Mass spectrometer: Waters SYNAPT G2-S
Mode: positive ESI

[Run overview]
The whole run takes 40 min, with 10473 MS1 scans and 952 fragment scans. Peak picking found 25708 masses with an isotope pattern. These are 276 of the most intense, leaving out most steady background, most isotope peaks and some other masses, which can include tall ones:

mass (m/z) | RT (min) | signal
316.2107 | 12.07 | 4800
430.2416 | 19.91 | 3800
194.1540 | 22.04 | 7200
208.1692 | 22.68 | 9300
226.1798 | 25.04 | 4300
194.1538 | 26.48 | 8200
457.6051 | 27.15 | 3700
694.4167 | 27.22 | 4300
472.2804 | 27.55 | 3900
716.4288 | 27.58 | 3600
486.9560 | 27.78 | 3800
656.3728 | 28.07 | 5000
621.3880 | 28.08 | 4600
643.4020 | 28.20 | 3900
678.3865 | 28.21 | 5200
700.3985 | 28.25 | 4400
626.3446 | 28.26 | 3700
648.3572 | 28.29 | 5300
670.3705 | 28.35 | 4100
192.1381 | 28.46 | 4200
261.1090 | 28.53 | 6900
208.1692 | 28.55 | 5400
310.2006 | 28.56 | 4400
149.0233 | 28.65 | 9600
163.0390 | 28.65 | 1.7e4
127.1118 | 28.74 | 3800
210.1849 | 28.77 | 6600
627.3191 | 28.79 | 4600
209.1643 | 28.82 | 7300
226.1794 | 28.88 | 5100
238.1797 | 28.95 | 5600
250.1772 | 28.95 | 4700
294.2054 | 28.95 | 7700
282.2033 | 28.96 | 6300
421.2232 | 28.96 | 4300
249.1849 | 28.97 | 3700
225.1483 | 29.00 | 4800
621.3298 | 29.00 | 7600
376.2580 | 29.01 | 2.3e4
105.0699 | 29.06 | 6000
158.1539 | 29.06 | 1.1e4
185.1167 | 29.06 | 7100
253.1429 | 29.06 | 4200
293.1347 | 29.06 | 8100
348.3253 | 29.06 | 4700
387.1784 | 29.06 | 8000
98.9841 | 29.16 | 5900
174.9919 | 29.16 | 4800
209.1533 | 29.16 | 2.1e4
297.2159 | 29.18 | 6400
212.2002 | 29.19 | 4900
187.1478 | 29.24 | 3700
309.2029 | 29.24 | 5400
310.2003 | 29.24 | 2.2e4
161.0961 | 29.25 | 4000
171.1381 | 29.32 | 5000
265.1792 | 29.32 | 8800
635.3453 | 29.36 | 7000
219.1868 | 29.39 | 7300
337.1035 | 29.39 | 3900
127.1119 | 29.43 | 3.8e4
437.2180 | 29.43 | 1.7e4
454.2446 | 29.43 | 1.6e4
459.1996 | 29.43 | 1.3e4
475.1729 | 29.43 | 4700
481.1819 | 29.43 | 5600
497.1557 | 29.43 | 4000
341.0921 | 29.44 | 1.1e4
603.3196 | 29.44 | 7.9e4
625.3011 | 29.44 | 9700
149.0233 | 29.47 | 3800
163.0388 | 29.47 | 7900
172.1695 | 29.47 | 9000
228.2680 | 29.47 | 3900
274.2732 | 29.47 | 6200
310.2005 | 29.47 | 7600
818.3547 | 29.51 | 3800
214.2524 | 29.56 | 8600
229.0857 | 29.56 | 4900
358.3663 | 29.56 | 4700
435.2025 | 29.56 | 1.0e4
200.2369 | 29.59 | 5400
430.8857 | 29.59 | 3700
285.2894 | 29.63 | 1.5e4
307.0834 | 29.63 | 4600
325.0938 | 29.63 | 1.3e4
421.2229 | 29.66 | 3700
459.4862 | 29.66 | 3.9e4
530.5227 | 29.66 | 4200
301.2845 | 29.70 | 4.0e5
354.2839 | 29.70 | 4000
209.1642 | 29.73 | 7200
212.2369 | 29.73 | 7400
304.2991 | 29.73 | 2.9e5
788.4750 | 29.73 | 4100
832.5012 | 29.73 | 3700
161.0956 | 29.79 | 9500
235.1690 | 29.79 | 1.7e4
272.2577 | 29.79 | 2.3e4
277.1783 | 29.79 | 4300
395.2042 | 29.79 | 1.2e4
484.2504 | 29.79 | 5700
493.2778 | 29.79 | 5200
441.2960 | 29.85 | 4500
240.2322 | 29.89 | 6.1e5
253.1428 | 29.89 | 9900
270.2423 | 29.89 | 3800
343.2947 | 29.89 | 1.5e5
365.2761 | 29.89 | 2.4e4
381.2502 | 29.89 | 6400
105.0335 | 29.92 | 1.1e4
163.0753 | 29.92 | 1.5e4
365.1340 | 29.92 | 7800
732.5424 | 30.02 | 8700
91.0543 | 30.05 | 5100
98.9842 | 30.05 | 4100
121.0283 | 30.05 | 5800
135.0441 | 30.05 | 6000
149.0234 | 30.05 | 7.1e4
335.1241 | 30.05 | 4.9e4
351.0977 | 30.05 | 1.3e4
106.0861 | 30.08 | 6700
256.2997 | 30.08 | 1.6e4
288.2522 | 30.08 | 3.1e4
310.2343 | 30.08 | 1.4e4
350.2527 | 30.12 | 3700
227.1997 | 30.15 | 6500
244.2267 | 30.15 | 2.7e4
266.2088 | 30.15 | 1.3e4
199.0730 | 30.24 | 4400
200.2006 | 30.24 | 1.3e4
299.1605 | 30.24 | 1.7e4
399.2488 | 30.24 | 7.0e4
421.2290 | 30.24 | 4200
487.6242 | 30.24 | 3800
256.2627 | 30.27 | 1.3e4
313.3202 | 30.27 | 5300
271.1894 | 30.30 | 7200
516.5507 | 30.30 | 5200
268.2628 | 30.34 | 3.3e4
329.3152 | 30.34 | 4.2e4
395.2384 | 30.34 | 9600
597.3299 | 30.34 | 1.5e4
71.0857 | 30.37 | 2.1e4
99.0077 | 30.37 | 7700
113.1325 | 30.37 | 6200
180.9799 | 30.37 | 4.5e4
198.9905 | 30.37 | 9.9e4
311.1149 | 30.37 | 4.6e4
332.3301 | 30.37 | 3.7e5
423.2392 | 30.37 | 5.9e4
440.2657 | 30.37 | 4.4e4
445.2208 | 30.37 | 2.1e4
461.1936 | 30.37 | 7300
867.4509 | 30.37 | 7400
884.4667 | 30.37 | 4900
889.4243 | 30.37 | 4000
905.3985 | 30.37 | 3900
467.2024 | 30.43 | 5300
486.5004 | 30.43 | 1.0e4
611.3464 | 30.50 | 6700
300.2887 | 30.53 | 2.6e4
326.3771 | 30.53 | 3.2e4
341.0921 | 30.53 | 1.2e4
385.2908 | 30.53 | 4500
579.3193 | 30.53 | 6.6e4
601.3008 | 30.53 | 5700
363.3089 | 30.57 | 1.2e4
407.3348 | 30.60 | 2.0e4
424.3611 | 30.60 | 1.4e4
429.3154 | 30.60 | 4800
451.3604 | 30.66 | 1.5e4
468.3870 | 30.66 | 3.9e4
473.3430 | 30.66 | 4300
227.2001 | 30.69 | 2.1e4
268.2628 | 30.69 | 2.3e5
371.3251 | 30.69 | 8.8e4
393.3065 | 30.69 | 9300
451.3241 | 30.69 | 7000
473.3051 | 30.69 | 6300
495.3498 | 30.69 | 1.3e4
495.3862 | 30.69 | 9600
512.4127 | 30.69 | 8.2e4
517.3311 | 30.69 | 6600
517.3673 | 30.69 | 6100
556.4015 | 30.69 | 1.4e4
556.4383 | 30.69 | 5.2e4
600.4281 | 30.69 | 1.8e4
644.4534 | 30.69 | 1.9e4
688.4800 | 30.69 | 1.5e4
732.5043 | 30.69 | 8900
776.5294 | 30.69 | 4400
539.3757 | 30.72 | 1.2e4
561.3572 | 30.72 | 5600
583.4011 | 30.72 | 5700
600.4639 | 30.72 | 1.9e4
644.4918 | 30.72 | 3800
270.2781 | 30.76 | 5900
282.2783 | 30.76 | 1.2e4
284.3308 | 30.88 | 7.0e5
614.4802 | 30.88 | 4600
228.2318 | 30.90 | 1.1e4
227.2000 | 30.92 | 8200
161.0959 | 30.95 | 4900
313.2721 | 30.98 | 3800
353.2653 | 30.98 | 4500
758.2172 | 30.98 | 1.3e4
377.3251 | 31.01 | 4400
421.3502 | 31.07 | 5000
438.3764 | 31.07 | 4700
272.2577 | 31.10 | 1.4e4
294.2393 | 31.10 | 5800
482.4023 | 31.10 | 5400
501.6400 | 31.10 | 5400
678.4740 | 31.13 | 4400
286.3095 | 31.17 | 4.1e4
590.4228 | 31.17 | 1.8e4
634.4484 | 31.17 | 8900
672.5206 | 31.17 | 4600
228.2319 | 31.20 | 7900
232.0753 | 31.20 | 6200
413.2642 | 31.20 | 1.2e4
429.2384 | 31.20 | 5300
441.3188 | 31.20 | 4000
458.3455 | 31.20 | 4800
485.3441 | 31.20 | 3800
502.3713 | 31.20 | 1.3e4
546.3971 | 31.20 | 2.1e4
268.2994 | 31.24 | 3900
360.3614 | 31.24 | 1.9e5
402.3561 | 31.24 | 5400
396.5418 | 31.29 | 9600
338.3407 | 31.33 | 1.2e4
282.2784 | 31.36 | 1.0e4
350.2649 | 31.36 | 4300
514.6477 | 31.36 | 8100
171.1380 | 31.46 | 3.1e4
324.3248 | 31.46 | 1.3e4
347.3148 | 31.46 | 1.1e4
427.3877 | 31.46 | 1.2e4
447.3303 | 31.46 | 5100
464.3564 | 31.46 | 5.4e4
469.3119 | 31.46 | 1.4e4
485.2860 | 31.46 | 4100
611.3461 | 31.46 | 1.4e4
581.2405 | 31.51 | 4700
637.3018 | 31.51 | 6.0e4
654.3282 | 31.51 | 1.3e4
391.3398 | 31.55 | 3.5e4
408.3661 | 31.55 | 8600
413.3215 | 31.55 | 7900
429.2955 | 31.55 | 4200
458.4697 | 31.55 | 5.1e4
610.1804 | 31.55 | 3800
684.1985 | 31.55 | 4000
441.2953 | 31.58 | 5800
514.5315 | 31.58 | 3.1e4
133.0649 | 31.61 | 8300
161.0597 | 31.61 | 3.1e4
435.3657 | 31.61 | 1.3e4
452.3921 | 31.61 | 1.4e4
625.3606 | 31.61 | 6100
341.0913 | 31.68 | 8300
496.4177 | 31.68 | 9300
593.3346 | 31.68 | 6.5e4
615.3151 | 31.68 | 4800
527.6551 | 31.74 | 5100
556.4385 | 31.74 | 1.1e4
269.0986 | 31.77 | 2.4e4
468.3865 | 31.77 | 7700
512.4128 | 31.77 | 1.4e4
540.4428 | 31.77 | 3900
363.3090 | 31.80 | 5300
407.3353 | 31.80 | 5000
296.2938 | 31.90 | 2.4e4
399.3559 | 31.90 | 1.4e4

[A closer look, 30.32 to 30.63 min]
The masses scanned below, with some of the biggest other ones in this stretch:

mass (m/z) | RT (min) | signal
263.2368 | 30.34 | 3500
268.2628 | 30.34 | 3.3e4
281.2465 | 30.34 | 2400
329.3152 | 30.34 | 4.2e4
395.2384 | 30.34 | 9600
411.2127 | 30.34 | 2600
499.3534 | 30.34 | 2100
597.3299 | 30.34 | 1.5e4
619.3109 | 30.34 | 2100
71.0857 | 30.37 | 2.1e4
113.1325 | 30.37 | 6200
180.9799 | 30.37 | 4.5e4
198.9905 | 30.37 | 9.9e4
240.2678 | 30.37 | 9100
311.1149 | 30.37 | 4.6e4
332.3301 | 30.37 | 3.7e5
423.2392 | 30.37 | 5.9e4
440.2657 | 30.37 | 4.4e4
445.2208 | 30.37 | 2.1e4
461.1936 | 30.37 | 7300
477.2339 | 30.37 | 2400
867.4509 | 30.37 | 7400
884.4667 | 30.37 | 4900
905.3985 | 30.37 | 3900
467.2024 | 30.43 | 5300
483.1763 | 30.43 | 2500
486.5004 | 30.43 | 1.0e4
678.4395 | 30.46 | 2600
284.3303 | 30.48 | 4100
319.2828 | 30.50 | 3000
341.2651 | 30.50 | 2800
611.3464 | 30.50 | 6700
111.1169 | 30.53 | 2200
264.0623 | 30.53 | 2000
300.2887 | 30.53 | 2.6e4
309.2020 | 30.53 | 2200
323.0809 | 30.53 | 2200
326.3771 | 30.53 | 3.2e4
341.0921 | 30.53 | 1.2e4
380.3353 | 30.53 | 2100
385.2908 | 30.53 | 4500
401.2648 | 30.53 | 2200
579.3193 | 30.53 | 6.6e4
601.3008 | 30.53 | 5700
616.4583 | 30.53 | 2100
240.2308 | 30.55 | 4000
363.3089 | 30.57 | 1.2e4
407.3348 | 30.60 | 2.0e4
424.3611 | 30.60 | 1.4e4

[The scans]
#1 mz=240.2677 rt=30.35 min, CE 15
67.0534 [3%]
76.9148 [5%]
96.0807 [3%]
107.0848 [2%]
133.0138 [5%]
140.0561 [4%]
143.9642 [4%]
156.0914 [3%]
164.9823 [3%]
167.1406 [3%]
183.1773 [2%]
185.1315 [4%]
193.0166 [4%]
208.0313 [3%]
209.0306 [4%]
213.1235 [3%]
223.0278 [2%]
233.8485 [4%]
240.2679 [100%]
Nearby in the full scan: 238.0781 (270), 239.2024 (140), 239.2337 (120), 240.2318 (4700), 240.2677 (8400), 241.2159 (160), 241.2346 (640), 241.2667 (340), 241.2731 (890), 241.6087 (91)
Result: Best ion formula, uncertain: C16H34N+. May be an in-source fragment.

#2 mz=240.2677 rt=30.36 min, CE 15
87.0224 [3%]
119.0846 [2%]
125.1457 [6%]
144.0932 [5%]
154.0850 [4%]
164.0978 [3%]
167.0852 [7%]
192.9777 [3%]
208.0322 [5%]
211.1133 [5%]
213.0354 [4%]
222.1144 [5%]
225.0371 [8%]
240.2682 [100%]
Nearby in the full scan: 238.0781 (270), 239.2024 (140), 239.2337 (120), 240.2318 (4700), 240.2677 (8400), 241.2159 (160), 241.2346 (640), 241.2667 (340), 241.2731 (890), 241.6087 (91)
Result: Best ion formula, uncertain: C16H34N+. May be an in-source fragment.

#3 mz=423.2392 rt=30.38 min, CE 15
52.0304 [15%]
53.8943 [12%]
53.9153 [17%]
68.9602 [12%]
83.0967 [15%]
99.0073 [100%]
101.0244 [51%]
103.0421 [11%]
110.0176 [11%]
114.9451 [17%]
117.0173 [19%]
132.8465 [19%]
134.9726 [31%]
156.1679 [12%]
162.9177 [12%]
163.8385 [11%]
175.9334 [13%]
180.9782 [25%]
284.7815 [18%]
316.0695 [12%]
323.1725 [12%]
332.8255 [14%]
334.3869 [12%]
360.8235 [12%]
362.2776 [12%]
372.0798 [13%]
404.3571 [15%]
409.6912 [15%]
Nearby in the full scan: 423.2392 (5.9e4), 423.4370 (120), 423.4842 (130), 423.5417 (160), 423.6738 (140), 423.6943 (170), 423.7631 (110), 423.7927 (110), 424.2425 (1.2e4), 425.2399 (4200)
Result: Composition C20H39O7S+; not identified further. This scan alone may not settle the call. Some main peaks are unassigned, so the spectrum may be mixed.

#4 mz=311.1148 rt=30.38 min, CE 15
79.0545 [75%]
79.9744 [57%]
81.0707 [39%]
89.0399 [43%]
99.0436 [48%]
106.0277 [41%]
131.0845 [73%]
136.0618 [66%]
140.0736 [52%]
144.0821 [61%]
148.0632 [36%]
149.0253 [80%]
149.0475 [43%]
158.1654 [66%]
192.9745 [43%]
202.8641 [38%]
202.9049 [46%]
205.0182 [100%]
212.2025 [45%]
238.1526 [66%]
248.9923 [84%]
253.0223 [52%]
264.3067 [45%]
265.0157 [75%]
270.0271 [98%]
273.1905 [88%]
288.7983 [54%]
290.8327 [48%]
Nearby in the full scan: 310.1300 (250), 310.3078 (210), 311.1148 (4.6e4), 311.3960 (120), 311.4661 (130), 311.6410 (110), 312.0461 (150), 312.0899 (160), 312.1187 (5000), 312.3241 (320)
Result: Low-mass fragments fit 158.1654 C8H20N3+, 81.0707 C6H9+, 79.0545 C6H7+. Formula: undetermined. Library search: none.

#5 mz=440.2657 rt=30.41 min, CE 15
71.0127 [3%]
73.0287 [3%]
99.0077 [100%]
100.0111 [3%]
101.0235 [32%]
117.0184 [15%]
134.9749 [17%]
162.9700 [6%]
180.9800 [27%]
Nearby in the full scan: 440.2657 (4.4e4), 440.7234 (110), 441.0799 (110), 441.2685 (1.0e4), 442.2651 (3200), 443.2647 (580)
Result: Appears at about the same time as scan 3, and the two masses fit one molecule, C20H38O7S, as [M+H]+ there and [M+NH4]+ here. That would make the ion C20H42NO7S+.
Fragment ions:
  m/z 99.0077 C4H3O3+
  m/z 101.0235 C4H5O3+
  m/z 117.0184 C4H5O4+
  m/z 134.9749 C3H3O4S+
  m/z 162.9700 C4H3O5S+
  m/z 180.9800 C4H5O6S+

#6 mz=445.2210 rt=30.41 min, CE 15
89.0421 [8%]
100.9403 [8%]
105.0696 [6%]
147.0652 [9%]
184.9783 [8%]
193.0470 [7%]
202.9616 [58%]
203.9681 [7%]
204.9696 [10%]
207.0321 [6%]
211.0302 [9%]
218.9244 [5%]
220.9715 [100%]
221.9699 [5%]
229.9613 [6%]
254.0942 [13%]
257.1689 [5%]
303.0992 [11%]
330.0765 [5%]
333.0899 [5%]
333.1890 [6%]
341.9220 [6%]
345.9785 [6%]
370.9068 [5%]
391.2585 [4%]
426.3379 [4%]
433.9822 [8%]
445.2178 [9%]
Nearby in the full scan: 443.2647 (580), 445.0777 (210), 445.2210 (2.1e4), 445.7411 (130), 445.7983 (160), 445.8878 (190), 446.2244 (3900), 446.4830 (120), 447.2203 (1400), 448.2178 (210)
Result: Appears at about the same time as scan 3, and the two masses fit one molecule, C20H38O7S, as [M+H]+ there and [M+Na]+ here. [M+Na]+ of C20H38O7S; a weak lead is Docusate, CCCCC(CC)COC(=O)CC(C(=O)OCC(CC)CCCC)S(=O)(=O)O or something close to it. Confidence 0.53. Likely class: Fatty Acyls. This ion alone may not settle the call.
Fragment ions:
  m/z 89.0421 C4H9S+
  m/z 105.0696 C8H9+
  m/z 147.0652 C6H11O4+
  m/z 207.0321 C7H11O5S+
  m/z 257.1689 C12H26NaO4+
  m/z 445.2178 C20H38NaO7S+ (precursor)

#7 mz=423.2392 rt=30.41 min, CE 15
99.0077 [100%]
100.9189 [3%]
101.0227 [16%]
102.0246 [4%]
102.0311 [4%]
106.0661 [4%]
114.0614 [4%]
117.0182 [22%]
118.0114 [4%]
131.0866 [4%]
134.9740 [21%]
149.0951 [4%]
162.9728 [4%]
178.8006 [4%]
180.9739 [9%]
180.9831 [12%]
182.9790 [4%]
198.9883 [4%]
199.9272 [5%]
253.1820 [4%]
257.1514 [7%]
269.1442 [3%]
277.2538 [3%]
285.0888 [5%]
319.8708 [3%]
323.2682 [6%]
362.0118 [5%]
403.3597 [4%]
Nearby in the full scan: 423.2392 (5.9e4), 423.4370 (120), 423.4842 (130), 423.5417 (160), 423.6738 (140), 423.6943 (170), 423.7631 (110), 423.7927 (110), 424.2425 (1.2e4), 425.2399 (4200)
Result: Comes out with scan 6, and the two masses fit one molecule, C20H38O7S, as [M+Na]+ there and [M+H]+ here. That would make the ion C20H39O7S+.
Fragment ions:
  m/z 99.0077 C4H3O3+
  m/z 101.0227 C4H5O3+
  m/z 117.0182 C4H5O4+
  m/z 134.9740 C3H3O4S+
  m/z 149.0951 C10H13O+
  m/z 257.1514 C17H21O2+

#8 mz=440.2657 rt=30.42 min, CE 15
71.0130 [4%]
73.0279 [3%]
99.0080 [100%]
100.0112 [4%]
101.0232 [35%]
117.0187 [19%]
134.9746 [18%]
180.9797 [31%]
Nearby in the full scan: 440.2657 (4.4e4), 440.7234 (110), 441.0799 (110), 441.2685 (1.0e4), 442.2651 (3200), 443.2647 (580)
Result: Appears at about the same time as scan 6, and together they fit one molecule, C20H38O7S, as [M+Na]+ there and [M+NH4]+ here. The ion is then C20H42NO7S+.
Fragment ions:
  m/z 71.0130 C3H3O2+
  m/z 99.0080 C4H3O3+
  m/z 101.0232 C4H5O3+
  m/z 117.0187 C4H5O4+
  m/z 134.9746 C3H3O4S+
  m/z 180.9797 C4H5O6S+

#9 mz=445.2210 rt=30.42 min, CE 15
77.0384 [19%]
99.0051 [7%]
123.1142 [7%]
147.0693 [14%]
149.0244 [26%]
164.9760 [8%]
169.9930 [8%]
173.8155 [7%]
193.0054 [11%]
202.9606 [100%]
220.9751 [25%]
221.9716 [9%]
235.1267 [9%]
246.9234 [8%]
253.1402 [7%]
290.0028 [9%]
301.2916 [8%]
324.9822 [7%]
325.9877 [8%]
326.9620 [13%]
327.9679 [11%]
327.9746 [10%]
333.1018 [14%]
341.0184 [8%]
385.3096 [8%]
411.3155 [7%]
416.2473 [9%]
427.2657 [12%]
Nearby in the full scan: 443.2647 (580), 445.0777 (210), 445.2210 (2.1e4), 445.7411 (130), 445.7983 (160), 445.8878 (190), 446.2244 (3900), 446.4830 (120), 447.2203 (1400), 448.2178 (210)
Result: Appears at about the same time as scan 3, and the two masses fit one molecule, C20H38O7S, as [M+H]+ there and [M+Na]+ here. [M+Na]+ of C20H38O7S; a weak lead is Docusate, CCCCC(CC)COC(=O)CC(C(=O)OCC(CC)CCCC)S(=O)(=O)O or something close to it. Confidence 0.53. Likely class: Fatty Acyls. This ion alone may not settle the call.
Fragment ions:
  m/z 77.0384 C6H5+
  m/z 99.0051 C2H4NaO3+
  m/z 202.9606 C4H4NaO6S+
  m/z 235.1267 C12H20NaO3+
  m/z 253.1402 C12H22NaO4+

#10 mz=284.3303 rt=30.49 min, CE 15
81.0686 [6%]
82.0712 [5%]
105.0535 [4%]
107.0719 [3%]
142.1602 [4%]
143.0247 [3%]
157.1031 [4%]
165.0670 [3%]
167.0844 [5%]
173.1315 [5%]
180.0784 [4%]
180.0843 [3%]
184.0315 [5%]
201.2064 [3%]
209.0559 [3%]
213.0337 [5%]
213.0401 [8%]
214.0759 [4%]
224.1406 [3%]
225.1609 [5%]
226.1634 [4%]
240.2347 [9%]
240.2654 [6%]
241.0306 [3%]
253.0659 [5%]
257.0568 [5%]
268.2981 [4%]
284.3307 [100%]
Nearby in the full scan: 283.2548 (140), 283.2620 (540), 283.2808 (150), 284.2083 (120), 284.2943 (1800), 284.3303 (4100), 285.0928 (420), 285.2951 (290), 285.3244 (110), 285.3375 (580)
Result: Low-mass fragments fit 142.1602 C9H20N+. Formula: undetermined. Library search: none.

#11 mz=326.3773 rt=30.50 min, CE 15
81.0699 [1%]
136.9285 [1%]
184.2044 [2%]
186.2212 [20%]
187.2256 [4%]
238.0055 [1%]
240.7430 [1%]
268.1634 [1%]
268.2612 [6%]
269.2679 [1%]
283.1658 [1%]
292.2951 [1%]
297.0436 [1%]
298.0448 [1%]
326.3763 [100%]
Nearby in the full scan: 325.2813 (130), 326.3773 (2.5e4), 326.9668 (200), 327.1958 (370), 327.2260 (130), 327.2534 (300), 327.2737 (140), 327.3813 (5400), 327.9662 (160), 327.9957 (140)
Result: Didecyl-dimethylammonium, CCCCCCCCCC[N+](C)(C)CCCCCCCCCC or a close isomer (C22H48N, [M]+). Confidence 0.95. Likely class: Organonitrogen compounds.
Chance of each structure for C22H48N [M]+:
  Didecyl-dimethylammonium, CCCCCCCCCC[N+](C)(C)CCCCCCCCCC, p=0.44
  none of these, p=0.56
Fragment ions:
  m/z 184.2044 C12H26N+
  m/z 186.2212 C12H28N+
  m/z 326.3763 C22H48N+ (precursor)

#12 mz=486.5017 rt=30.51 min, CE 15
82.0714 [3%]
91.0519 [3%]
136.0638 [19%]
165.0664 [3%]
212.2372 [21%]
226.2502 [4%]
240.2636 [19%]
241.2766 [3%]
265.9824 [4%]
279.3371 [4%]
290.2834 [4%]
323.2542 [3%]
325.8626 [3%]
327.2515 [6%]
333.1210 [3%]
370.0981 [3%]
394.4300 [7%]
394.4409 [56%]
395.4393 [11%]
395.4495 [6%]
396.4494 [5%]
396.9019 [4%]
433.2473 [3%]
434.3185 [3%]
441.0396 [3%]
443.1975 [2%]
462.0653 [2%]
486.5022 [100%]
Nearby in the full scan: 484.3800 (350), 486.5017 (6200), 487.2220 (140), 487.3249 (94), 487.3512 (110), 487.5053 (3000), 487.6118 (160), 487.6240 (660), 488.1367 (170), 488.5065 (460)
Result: Best ion formula, uncertain: C34H64N+. Confidence 0.54.
Fragment ions:
  m/z 212.2372 C14H30N+
  m/z 226.2502 C15H32N+
  m/z 290.2834 C20H36N+
  m/z 394.4409 C27H56N+ loss of C7H8
  m/z 486.5022 C34H64N+ (precursor)

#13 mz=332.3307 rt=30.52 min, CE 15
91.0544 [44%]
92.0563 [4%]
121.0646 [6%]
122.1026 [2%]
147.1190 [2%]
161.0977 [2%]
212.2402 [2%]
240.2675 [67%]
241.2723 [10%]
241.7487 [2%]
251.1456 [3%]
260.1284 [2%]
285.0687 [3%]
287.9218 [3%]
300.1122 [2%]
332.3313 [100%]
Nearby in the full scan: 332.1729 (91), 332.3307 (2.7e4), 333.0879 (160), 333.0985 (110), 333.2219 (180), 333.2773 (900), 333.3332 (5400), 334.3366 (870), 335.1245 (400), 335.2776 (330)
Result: [M]+ of C23H42N; a weak lead is Benzyl-dimethyl-tetradecylammonium, CCCCCCCCCCCCCC[N+](C)(C)Cc1ccccc1 or something close to it. Confidence 0.58. Likely class: Benzene and substituted derivatives. This scan alone may not settle the call.
Fragment ions:
  m/z 91.0544 C7H7+
  m/z 240.2675 C16H34N+ loss of C7H8
  m/z 332.3313 C23H42N+ (precursor)

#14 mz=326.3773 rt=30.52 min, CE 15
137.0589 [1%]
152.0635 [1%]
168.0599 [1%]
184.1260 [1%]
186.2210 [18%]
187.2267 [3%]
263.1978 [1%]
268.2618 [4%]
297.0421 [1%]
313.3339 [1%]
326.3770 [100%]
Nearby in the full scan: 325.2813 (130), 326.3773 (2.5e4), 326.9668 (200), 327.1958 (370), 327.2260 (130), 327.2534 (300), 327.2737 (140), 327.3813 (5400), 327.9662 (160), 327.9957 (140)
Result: [M]+ of C22H48N; a weak lead is Didecyl-dimethylammonium, CCCCCCCCCC[N+](C)(C)CCCCCCCCCC or something close to it. Confidence 0.62. Likely class: Organonitrogen compounds. This scan alone may not settle the call.
Chance of each structure for C22H48N [M]+:
  Didecyl-dimethylammonium, CCCCCCCCCC[N+](C)(C)CCCCCCCCCC, p=0.39
  none of these, p=0.61
Fragment ions:
  m/z 186.2210 C12H28N+
  m/z 326.3770 C22H48N+ (precursor)

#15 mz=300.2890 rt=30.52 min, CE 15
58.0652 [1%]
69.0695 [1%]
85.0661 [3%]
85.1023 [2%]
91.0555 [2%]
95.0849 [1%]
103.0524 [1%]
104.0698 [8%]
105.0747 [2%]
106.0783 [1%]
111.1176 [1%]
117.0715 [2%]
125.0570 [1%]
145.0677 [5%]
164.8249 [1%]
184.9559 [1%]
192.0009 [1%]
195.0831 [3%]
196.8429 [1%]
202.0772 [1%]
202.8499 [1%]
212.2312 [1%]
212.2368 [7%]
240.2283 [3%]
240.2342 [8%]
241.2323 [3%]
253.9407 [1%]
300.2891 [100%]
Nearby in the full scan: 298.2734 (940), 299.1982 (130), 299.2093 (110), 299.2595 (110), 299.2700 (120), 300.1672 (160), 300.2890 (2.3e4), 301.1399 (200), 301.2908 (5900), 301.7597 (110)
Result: Best ion formula, uncertain: C18H38NO2+. This scan alone may not settle the call.

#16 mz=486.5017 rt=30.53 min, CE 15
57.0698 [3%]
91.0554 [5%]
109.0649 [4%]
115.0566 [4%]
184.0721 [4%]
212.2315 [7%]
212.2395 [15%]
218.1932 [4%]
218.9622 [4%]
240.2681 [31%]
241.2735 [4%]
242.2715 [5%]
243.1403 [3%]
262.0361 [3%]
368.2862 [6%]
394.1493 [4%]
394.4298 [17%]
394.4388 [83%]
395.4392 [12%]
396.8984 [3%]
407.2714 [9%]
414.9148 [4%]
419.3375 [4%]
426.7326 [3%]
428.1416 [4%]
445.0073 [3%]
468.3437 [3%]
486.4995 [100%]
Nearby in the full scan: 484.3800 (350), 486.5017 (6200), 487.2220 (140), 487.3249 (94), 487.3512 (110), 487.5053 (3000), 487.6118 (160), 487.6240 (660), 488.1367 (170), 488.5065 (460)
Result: Ion C34H64N+, likely [M]+ of C34H64N; structure open. Confidence 0.74.
Chance of each structure for C34H64N [M]+:
  benzyl-dimethyl-pentacosylazanium, CCCCCCCCCCCCCCCCCCCCCCCCC[N+](C)(C)Cc1ccccc1, p=0.18
  benzyl-methyl-di(tridecyl)azanium, CCCCCCCCCCCCC[N+](C)(CCCCCCCCCCCCC)Cc1ccccc1, p=0.09
  benzyl-diethyl-tricosylazanium, CCCCCCCCCCCCCCCCCCCCCCC[N+](CC)(CC)Cc1ccccc1, p=0.03
  none of these, p=0.70
Fragment ions:
  m/z 91.0554 C7H7+
  m/z 240.2681 C16H34N+
  m/z 394.4388 C27H56N+ loss of C7H8
  m/z 486.4995 C34H64N+ (precursor)

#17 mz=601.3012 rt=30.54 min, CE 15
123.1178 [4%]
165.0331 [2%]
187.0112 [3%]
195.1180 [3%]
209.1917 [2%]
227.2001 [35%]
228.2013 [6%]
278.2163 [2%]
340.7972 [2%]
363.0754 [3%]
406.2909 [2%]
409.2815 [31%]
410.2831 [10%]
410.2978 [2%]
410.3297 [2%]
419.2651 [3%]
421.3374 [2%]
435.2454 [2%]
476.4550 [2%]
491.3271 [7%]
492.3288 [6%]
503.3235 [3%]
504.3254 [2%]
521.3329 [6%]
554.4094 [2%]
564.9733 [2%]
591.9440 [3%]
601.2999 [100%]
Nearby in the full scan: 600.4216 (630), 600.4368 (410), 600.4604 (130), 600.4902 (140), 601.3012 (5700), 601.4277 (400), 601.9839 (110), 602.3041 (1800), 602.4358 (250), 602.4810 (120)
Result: Mass differences fit HPO3 to 521.3329. Low-mass fragments fit 123.1178 C9H15+. Formula: undetermined. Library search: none.

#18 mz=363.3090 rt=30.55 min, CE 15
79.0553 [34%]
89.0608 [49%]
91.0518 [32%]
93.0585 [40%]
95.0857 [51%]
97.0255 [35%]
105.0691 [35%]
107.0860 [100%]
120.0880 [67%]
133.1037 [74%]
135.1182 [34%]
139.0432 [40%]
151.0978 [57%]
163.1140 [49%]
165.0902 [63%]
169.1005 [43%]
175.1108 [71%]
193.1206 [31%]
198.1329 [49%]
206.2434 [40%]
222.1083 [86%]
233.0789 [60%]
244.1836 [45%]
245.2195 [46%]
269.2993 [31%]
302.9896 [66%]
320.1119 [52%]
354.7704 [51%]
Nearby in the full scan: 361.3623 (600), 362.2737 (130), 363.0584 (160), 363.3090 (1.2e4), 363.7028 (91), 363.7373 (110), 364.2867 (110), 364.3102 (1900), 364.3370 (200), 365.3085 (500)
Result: Best ion formula, uncertain: C20H43O5+. This spectrum alone may not be enough to confirm it. Some main peaks are unassigned, so the spectrum may be mixed.

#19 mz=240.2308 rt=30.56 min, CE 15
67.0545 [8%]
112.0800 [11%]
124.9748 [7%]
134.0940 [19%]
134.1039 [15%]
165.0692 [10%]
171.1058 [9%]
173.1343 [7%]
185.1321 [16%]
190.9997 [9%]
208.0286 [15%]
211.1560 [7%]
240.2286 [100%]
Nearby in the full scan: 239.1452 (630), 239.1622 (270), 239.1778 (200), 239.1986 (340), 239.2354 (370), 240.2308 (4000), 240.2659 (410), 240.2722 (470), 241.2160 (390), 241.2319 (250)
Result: Best ion formula, uncertain: C15H30NO+. May be an in-source fragment.

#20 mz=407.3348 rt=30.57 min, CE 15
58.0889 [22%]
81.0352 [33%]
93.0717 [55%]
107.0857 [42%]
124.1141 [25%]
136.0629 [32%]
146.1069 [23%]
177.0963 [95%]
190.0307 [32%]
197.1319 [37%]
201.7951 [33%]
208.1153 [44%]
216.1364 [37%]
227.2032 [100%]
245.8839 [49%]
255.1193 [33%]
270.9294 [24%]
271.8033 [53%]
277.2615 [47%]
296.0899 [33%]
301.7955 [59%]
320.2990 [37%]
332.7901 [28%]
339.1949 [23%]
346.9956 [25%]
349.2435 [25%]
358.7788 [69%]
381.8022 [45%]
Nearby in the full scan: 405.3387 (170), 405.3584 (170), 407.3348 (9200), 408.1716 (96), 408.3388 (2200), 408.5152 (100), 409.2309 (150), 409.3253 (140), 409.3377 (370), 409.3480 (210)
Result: Low-mass fragments fit 107.0857 C8H11+. Formula: undetermined. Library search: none.

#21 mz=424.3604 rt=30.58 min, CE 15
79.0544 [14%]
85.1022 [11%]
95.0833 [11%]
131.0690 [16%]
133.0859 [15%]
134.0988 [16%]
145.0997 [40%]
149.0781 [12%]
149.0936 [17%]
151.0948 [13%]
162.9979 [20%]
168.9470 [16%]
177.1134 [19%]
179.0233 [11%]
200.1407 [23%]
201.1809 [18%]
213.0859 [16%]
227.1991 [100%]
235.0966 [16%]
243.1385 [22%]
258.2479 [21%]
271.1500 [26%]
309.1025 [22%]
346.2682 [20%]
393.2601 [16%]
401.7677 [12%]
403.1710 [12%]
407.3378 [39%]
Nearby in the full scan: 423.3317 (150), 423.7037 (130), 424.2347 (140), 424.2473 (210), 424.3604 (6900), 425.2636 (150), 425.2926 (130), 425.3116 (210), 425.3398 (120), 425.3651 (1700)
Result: Low-mass fragments fit 85.1022 C6H13+, 79.0544 C6H7+. Formula: undetermined. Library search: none.

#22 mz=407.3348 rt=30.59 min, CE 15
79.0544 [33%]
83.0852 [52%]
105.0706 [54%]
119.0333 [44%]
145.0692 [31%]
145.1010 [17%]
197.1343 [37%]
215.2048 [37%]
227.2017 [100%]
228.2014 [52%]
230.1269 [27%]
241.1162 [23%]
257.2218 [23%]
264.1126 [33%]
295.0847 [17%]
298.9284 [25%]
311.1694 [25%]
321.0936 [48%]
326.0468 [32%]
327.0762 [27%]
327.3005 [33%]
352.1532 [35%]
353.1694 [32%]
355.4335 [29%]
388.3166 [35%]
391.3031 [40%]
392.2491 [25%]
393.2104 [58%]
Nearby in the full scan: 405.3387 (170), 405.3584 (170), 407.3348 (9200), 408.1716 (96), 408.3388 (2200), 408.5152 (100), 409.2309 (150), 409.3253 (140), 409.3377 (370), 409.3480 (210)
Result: Low-mass fragments fit 83.0852 C6H11+, 79.0544 C6H7+. Formula: undetermined. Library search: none.

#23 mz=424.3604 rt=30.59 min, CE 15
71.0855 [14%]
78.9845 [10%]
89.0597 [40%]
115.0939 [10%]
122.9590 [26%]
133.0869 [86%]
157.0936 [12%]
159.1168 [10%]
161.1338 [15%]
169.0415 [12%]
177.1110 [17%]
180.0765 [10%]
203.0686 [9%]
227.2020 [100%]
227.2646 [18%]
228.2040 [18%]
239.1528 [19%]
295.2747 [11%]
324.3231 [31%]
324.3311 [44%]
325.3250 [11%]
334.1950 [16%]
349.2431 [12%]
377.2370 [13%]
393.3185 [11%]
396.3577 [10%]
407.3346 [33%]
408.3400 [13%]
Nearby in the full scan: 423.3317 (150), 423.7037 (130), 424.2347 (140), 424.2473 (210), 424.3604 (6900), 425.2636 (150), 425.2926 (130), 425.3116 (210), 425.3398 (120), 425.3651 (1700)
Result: Best ion formula, uncertain: C22H50NO6+. This spectrum alone may not be enough to confirm it. Confidence 0.52.
Fragment ions:
  m/z 71.0855 C5H11+
  m/z 159.1168 C12H15+
  m/z 227.2020 C14H27O2+
  m/z 324.3231 C21H42NO+
  m/z 393.3185 C21H45O6+ loss of CH5N
  m/z 407.3346 C22H47O6+ loss of NH3

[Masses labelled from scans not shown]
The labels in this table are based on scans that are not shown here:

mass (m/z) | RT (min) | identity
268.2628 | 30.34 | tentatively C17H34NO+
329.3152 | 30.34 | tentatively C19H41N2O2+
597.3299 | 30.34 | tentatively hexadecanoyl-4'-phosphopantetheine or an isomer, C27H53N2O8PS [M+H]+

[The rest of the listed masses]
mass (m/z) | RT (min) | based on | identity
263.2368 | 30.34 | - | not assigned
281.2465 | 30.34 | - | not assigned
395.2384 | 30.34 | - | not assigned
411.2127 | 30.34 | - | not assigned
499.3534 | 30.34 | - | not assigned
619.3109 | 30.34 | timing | probably [M+Na]+ of the molecule that gives 597.3299 (tentatively hexadecanoyl-4'-phosphopantetheine or an isomer)
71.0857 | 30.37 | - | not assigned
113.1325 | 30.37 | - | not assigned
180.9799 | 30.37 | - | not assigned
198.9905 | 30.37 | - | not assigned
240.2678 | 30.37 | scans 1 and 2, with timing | C16H34N+, probably an in-source fragment of the molecule that gives 332.3301 (tentatively Benzyl-dimethyl-tetradecylammonium or an isomer), usually a lab contaminant
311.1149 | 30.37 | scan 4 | not assigned
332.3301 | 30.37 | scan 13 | tentatively Benzyl-dimethyl-tetradecylammonium or an isomer, C23H42N [M]+, usually a lab contaminant
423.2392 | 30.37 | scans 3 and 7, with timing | probably [M+H]+ of the molecule that gives 445.2208 (tentatively Docusate or an isomer), usually a lab contaminant
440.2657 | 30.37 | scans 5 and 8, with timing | probably [M+NH4]+ of the molecule that gives 445.2208 (tentatively Docusate or an isomer), usually a lab contaminant
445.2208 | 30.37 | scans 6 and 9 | tentatively Docusate or an isomer, C20H38O7S [M+Na]+, usually a lab contaminant
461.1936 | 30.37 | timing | probably [M+K]+ of the molecule that gives 445.2208 (tentatively Docusate or an isomer), usually a lab contaminant
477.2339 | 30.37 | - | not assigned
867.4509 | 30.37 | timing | probably [2M+Na]+ of the molecule that gives 445.2208 (tentatively Docusate or an isomer), usually a lab contaminant
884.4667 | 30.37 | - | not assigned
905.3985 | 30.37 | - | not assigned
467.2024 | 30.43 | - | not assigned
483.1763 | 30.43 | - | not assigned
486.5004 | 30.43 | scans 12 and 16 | probably C34H64N [M]+
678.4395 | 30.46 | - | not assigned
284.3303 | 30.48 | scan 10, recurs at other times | not assigned (perhaps background, or a peak's tail)
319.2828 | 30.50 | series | likely a PEG-type polymer or detergent, in a series 44.026 Da apart in neutral mass
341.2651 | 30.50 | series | likely a PEG-type polymer or detergent, in a series 44.026 Da apart in neutral mass
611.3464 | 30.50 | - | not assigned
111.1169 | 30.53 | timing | probably an in-source fragment of the molecule that gives 300.2887 (tentatively C18H38NO2+)
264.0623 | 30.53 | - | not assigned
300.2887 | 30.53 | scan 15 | tentatively C18H38NO2+
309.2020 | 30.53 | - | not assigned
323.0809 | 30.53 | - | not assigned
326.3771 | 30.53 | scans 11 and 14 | Didecyl-dimethylammonium or an isomer, C22H48N [M]+, usually a lab contaminant
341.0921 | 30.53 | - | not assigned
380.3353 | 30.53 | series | likely a PEG-type polymer or detergent, in a series 44.026 Da apart in neutral mass
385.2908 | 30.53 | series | likely a PEG-type polymer or detergent, in a series 44.026 Da apart in neutral mass
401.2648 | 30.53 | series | likely a PEG-type polymer or detergent, in a series 44.026 Da apart in neutral mass
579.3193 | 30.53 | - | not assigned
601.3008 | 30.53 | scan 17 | not assigned
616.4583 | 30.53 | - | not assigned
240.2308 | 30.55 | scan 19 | tentatively C15H30NO+
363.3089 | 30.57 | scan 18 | tentatively C20H43O5+ (the spectrum may be mixed), in a PEG-type series, so probably a contaminant
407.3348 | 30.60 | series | likely a PEG-type polymer or detergent, in a series 44.026 Da apart in neutral mass
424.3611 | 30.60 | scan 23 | tentatively C22H50NO6+, in a PEG-type series, so probably a contaminant

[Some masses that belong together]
- At 30.34 min, 2 masses probably come from one molecule, tentatively hexadecanoyl-4'-phosphopantetheine or an isomer (C27H53N2O8PS): 597.3299 [M+H]+ and 619.3109 [M+Na]+.
- At 30.37 min, 2 masses probably come from one molecule, tentatively Benzyl-dimethyl-tetradecylammonium or an isomer (C23H42N), usually a lab contaminant: 332.3301 [M]+ and 240.2678 fragment.
- At 30.37 min, 5 masses probably come from one molecule, tentatively Docusate or an isomer (C20H38O7S), usually a lab contaminant: 445.2208 [M+Na]+, 423.2392 [M+H]+, 440.2657 [M+NH4]+, 461.1936 [M+K]+ and 867.4509 [2M+Na]+.